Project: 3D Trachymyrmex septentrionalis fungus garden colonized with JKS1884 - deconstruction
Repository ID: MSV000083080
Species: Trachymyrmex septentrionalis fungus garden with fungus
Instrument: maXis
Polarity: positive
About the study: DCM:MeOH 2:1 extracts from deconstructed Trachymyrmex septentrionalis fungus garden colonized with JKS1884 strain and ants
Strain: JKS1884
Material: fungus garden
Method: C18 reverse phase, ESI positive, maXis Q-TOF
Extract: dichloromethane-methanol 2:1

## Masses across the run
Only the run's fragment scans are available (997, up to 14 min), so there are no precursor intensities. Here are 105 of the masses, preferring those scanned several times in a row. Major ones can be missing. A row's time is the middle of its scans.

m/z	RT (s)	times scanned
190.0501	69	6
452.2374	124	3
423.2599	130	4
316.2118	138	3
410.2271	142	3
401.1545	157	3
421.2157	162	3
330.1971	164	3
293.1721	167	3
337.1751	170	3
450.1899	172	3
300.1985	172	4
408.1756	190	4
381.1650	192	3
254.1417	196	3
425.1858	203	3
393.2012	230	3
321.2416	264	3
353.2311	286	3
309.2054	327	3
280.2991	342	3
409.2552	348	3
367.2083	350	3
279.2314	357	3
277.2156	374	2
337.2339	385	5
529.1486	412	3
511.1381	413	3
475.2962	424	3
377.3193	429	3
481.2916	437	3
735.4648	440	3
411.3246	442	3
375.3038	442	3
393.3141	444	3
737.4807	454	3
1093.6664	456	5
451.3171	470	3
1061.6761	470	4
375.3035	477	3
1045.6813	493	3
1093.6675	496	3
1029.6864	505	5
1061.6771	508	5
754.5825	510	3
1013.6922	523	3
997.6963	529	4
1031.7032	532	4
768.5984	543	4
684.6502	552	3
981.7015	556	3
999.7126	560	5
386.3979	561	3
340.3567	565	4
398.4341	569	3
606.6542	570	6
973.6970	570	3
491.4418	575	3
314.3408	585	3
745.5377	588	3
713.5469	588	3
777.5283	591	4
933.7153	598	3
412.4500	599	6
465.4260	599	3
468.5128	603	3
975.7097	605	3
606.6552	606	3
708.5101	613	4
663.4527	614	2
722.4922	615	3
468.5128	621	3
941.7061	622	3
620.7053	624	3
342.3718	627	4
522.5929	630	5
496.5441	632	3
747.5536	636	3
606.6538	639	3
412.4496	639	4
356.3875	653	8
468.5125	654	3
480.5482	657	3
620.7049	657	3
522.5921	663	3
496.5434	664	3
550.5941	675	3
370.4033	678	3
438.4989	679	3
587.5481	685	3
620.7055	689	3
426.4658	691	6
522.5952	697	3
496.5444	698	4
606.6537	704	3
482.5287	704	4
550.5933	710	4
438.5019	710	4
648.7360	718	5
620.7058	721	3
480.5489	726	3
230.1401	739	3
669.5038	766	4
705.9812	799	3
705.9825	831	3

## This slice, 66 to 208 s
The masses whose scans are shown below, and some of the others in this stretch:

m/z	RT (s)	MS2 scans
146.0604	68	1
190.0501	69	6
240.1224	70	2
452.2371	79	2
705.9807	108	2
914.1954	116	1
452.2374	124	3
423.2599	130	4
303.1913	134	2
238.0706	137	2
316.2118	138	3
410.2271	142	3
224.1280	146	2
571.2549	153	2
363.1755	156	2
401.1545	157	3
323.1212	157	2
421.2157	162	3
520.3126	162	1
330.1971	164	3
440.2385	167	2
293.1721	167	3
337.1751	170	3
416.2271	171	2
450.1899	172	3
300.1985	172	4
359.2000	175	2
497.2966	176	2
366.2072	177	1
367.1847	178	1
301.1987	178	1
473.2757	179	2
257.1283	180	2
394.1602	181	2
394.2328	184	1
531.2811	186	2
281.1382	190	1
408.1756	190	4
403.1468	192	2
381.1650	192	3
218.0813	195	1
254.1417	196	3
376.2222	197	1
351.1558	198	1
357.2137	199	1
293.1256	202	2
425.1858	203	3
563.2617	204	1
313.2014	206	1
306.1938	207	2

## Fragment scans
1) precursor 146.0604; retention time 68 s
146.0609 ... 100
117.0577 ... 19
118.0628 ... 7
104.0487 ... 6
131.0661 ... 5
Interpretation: The ion is C9H8NO+.
Peak assignments:
  104.0487 C7H6N+ (C2H2O lost)
  117.0577 C8H7N+•
  146.0609 precursor

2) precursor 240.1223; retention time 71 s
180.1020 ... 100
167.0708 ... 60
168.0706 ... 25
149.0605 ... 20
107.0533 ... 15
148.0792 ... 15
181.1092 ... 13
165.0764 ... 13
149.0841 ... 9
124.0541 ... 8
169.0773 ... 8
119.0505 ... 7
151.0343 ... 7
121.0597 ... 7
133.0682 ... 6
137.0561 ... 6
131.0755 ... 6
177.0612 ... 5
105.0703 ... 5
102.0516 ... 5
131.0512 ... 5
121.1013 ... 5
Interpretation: Likely formula C12H17NO4 ([M+H]+, ion C12H18NO4+).
Peak assignments:
  105.0703 C8H9+ (C4H9NO4 lost)
  121.1013 C9H13+ (C3H5NO4 lost)
  149.0605 C9H9O2+ (C3H9NO2 lost)
  167.0708 C9H11O3+ (C3H7NO lost)
  180.1020 C10H14NO2+ (C2H4O2 lost)
  181.1092 C10H15NO2+•

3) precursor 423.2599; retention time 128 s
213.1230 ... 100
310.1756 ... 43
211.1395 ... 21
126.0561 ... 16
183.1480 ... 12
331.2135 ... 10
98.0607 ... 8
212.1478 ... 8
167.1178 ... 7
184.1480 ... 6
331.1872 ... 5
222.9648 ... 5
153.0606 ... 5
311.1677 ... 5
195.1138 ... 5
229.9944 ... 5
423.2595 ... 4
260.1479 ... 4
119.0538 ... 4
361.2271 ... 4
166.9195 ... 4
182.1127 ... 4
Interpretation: Likely formula C21H34N4O5 ([M+H]+, ion C21H35N4O5+). Likely class: Polypeptides.
Peak assignments:
  98.0607 C5H8NO+
  126.0561 C6H8NO2+
  167.1178 C9H15N2O+
  195.1138 C10H15N2O2+
  211.1395 C6H19N4O4+
  213.1230 C10H17N2O3+
  310.1756 C15H24N3O4+ (C6H11NO lost)
  331.2135 C18H27N4O2+ (C3H8O3 lost)
  423.2595 precursor
Chance of each structure for C21H34N4O5 [M+H]+:
  CC(C)CC(N)C(=O)N1CCCC1C(=O)N1CCCC1C(=O)N1CCCC1C(=O)O (in silico) 12%
  CCC(C)C(N)C(=O)N1CCCC1C(=O)N1CCCC1C(=O)N1CCCC1C(=O)O (in silico) 9%
  something else 79%

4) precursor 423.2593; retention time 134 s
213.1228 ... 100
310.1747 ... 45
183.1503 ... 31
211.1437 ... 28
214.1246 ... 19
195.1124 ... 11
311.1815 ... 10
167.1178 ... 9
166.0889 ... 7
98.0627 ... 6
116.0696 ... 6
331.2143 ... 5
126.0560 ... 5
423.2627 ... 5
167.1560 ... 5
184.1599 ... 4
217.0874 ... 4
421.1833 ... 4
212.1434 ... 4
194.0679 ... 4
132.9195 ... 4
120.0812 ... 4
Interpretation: Likely formula C21H34N4O5 ([M+H]+, ion C21H35N4O5+). Likely class: Polypeptides.
Peak assignments:
  126.0560 C6H8NO2+
  167.1178 C9H15N2O+
  183.1503 C10H19N2O+
  195.1124 C10H15N2O2+
  211.1437 C11H19N2O2+
  212.1434 C15H18N+
  213.1228 C10H17N2O3+
  217.0874 C13H13O3+
  331.2143 C18H27N4O2+ (C3H8O3 lost)
  423.2627 precursor
Chance of each structure for C21H34N4O5 [M+H]+:
  CC(C)CC(N)C(=O)N1CCCC1C(=O)N1CCCC1C(=O)N1CCCC1C(=O)O (in silico) 10%
  CCC(C)C(N)C(=O)N1CCCC1C(=O)N1CCCC1C(=O)N1CCCC1C(=O)O (in silico) 9%
  something else 81%

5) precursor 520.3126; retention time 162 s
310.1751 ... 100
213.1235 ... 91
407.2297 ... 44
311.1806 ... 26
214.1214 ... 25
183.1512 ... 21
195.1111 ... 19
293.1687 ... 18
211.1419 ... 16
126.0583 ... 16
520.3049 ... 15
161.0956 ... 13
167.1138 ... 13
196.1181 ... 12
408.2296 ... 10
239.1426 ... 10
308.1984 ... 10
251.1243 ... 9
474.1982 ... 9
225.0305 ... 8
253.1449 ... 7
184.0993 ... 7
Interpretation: Likely formula C26H41N5O6 ([M+H]+, ion C26H42N5O6+). Likely class: Polypeptides.
Peak assignments:
  161.0956 C11H13O+
  167.1138 C4H15N4O3+
  196.1181 C7H18NO5+
  213.1235 C10H17N2O3+
  239.1426 C17H19O+
  251.1243 C9H19N2O6+
  308.1984 C16H26N3O3+
  310.1751 C15H24N3O4+
  407.2297 C20H31N4O5+ (C6H11NO lost)
  408.2296 C24H30N3O3+
Chance of each structure for C26H41N5O6 [M+H]+:
  CCC(C)C(N)C(=O)N1CCCC1C(=O)N1CCCC1C(=O)N1CCCC1C(=O)N1CCCC1C(=O)O (in silico) 12%
  CC(C)CC(N)C(=O)N1CCCC1C(=O)N1CCCC1C(=O)N1CCCC1C(=O)N1CCCC1C(=O)O (in silico) 8%
  something else 80%

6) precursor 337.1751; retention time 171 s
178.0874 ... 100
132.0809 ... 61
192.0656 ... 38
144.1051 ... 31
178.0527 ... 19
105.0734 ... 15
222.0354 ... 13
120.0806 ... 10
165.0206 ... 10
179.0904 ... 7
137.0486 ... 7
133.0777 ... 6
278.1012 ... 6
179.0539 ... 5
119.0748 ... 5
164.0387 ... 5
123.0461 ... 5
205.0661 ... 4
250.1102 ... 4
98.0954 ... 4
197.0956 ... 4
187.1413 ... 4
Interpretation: Likely formula C17H24N2O5 ([M+H]+, ion C17H25N2O5+). Likely class: Carboxylic acids and derivatives.
Peak assignments:
  120.0806 C8H10N+
  132.0809 C9H10N+
  178.0874 C10H12NO2+ (C7H13NO3 lost)
  192.0656 C10H10NO3+ (C7H15NO2 lost)
  205.0661 C15H9O+
Chance of each structure for C17H24N2O5 [M+H]+:
  CC(C)CC(NC(=O)C(Cc1ccccc1)NCC(=O)O)C(=O)O 34%
  something else 66%

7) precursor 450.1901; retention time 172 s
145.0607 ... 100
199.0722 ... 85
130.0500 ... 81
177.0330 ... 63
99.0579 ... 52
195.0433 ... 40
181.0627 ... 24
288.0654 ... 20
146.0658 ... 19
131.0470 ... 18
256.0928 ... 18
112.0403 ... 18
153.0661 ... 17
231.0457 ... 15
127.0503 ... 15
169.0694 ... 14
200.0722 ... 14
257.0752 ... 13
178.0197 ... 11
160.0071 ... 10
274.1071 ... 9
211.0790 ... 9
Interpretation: Likely formula C18H31N3O8S ([M+H]+, ion C18H32N3O8S+).
Peak assignments:
  112.0403 C5H6NO2+
  127.0503 C5H7N2O2+
  130.0500 C5H8NO3+
  145.0607 C5H9N2O3+
  153.0661 C7H9N2O2+
  160.0071 C5H6NO3S+
  178.0197 C8H6N2OS+•
  195.0433 C5H11N2O4S+
  199.0722 C8H11N2O4+
  211.0790 C11H15O2S+
  256.0928 C10H14N3O5+ (C8H18O3S lost)
  288.0654 C10H14N3O5S+ (C8H18O3 lost)

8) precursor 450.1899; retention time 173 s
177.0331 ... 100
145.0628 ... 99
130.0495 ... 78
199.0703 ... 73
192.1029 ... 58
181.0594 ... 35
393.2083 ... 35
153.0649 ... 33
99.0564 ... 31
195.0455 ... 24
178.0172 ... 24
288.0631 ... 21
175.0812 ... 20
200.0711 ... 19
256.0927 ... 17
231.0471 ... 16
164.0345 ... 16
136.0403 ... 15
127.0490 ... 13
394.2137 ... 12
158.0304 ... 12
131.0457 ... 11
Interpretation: Likely formula C18H31N3O8S ([M+H]+, ion C18H32N3O8S+). Likely class: Carboxylic acids and derivatives.
Peak assignments:
  99.0564 C4H7N2O+
  130.0495 C5H8NO3+
  131.0457 C4H7N2O3+
  136.0403 C7H6NO2+
  145.0628 C8H7N3+•
  158.0304 C2H8NO7+
  164.0345 C8H6NO3+
  178.0172 C5H8NO4S+
  192.1029 C11H14NO2+
  195.0455 C13H7O2+
  231.0471 C13H11O2S+
  256.0927 C10H14N3O5+ (C8H18O3S lost)

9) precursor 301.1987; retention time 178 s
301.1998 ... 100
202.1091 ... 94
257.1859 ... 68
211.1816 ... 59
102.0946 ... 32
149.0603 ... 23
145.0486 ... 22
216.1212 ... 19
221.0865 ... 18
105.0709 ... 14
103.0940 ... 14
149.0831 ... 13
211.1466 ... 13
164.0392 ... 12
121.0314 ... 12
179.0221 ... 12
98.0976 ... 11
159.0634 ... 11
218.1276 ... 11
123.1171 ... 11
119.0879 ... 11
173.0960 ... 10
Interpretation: Low-mass fragments fit 123.1171 C9H15+, 105.0709 C8H9+.

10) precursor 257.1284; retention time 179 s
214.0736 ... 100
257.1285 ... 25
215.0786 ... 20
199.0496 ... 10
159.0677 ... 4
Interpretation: The ion is C15H17N2O2+.
Peak assignments:
  199.0496 C11H7N2O2+ (C4H10 lost)
  214.0736 C12H10N2O2+•
  257.1285 precursor

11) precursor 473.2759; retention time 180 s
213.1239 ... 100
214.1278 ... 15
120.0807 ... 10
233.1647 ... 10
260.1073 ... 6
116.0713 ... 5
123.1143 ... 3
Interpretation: The ion is C25H37N4O5+. Likely class: Polypeptides.
Peak assignments:
  116.0713 C5H10NO2+
  120.0807 C8H10N+
  213.1239 C10H17N2O3+
  233.1647 C14H21N2O+
  260.1073 C18H14NO+

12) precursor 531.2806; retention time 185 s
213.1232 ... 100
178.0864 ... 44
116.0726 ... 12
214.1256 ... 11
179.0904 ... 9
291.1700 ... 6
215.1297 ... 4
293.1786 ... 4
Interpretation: Likely formula C27H38N4O7 ([M+H]+, ion C27H39N4O7+). Likely class: Polypeptides.
Peak assignments:
  178.0864 C10H12NO2+
  213.1232 C10H17N2O3+
  291.1700 C16H23N2O3+

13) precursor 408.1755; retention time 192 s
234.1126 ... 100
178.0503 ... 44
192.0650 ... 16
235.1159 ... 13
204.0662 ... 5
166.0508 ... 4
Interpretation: Likely formula C19H25N3O7 ([M+H]+, ion C19H26N3O7+). Likely class: Carboxylic acids and derivatives.
Peak assignments:
  178.0503 C9H8NO3+
  192.0650 C10H10NO3+
  204.0662 C11H10NO3+
  234.1126 C13H16NO3+ (C6H10N2O4 lost)
Chance of each structure for C19H25N3O7 [M+H]+:
  CC(C)CC(C(=O)NC(CCC(N)=O)C(=O)O)N1Cc2c(O)cc(O)cc2C1=O (in silico) 12%
  CCC(C)C(C(=O)NC(CCC(N)=O)C(=O)O)N1Cc2c(O)cc(O)cc2C1=O (in silico) 3%
  something else 85%

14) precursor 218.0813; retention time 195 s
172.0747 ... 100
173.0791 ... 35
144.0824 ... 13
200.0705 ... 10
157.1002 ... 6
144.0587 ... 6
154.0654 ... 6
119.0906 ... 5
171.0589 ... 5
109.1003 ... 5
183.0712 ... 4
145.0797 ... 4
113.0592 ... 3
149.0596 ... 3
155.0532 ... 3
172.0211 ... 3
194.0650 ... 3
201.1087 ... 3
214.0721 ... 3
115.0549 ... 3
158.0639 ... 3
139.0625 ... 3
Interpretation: Best ion formula, uncertain: C12H12NO3+. The call may need more than this one scan.

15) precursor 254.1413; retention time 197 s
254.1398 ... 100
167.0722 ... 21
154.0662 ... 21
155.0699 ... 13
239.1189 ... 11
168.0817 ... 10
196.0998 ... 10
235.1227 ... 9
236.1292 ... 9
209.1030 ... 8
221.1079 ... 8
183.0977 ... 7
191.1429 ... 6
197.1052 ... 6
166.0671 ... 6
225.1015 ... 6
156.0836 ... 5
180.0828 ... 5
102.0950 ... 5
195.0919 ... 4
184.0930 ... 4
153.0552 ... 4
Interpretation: Low-mass fragments fit 153.0552 C8H9O3+.

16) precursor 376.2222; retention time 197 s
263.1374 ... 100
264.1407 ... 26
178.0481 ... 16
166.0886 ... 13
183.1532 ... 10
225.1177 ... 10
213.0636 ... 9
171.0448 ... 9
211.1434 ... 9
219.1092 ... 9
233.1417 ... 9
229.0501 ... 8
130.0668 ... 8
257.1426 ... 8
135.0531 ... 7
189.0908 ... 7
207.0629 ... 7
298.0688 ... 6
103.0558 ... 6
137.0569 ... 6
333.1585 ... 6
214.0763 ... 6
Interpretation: Best ion formula, uncertain: C20H30N3O4+.

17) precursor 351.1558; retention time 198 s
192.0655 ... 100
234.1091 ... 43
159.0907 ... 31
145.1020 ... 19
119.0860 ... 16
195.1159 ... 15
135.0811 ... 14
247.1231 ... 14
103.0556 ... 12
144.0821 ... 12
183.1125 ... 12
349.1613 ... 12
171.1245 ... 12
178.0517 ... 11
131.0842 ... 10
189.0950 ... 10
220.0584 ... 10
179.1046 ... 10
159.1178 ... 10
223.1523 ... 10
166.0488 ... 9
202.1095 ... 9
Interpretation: Best ion formula, uncertain: C17H23N2O6+. A better scan would help confirm this.
Peak assignments:
  119.0860 C9H11+
  135.0811 C9H11O+
  145.1020 C11H13+
  159.1178 C12H15+ (C5H8N2O6 lost)
  183.1125 C9H15N2O2+ (C8H8O4 lost)
  192.0655 C10H10NO3+ (C7H13NO3 lost)
Chance of each structure for C17H22N2O6 [M+H]+:
  CC(C)CC(C(=O)NC(C)C(=O)O)N1Cc2c(O)cc(O)cc2C1=O (in silico) 11%
  something else 89%

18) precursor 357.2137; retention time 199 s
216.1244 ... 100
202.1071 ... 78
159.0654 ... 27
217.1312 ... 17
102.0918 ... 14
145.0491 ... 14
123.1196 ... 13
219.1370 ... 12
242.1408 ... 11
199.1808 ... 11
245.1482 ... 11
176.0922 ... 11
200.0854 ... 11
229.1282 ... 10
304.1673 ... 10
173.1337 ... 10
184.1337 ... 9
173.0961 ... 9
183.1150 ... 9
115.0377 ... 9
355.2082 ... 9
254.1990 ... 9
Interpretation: Low-mass fragments fit 102.0918 C5H12NO+.

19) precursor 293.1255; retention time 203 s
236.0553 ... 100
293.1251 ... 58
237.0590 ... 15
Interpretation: Likely Quinolactacin A, CCC(C)C1N=C(O)c2c1n(C)c1ccccc1c2=O (C16H18N2O2, [M+Na]+).
Peak assignments:
  236.0553 C12H9N2NaO2+•
  293.1251 precursor
Chance of each structure for C16H18N2O2 [M+Na]+:
  Quinolactacin A, CCC(C)C1N=C(O)c2c1n(C)c1ccccc1c2=O 74%
  Quinolactacin E, CC(C)CC1NC(=O)c2c1n(C)c1ccccc1c2=O 4%
  something else 22%

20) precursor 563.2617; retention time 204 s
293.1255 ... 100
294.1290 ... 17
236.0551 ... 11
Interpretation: Appears at about the same time as scan 19, and together they fit one molecule, C16H18N2O2, as [M+Na]+ there and [2M+Na]+ here. So this ion is probably C32H36N4NaO4+.

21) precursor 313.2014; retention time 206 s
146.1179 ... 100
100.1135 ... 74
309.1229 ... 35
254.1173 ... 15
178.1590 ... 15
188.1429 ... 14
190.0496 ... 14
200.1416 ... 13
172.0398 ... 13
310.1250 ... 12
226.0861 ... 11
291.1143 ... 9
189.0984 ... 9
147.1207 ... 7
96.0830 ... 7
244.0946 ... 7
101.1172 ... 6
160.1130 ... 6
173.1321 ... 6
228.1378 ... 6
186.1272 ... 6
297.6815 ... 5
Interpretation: Low-mass fragments fit 160.1130 C11H14N+.

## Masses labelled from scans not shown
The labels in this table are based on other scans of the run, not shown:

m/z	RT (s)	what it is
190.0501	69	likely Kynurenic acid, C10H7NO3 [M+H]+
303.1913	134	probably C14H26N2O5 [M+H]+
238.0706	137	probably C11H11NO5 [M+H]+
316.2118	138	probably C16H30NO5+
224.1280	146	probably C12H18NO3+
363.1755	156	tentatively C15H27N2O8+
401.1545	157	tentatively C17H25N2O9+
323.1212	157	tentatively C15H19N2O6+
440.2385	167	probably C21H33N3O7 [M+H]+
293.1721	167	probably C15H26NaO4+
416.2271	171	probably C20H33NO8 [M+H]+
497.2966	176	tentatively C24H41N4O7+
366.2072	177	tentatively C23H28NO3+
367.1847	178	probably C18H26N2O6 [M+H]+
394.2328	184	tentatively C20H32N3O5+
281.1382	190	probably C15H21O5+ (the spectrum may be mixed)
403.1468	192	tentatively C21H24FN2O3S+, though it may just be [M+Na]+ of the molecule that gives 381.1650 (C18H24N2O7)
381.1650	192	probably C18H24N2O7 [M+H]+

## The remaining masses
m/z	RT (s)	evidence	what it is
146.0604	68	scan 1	C9H8NO+
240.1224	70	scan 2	probably C12H17NO4 [M+H]+
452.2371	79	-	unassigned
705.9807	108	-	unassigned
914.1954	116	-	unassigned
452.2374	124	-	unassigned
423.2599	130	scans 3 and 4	probably C21H34N4O5 [M+H]+
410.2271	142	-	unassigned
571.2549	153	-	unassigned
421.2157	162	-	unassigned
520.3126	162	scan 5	probably C26H41N5O6 [M+H]+
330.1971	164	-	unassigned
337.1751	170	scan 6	probably C17H24N2O5 [M+H]+
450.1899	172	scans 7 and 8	probably C18H31N3O8S [M+H]+
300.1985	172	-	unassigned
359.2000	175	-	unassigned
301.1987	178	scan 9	unassigned
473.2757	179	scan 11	C25H37N4O5+
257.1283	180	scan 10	C15H17N2O2+
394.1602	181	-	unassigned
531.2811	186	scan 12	probably C27H38N4O7 [M+H]+
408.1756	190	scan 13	probably C19H25N3O7 [M+H]+
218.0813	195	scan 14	tentatively C12H12NO3+
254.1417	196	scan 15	unassigned
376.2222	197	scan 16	tentatively C20H30N3O4+
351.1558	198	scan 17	tentatively C17H23N2O6+
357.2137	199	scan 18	unassigned
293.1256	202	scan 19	likely Quinolactacin A, C16H18N2O2 [M+Na]+
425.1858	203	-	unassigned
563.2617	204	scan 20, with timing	probably [2M+Na]+ of the molecule that gives 293.1256 (likely Quinolactacin A)
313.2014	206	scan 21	unassigned
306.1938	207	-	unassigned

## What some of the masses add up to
- At 202 s, 2 masses probably come from one molecule, likely Quinolactacin A (C16H18N2O2): 293.1256 [M+Na]+ and 563.2617 [2M+Na]+.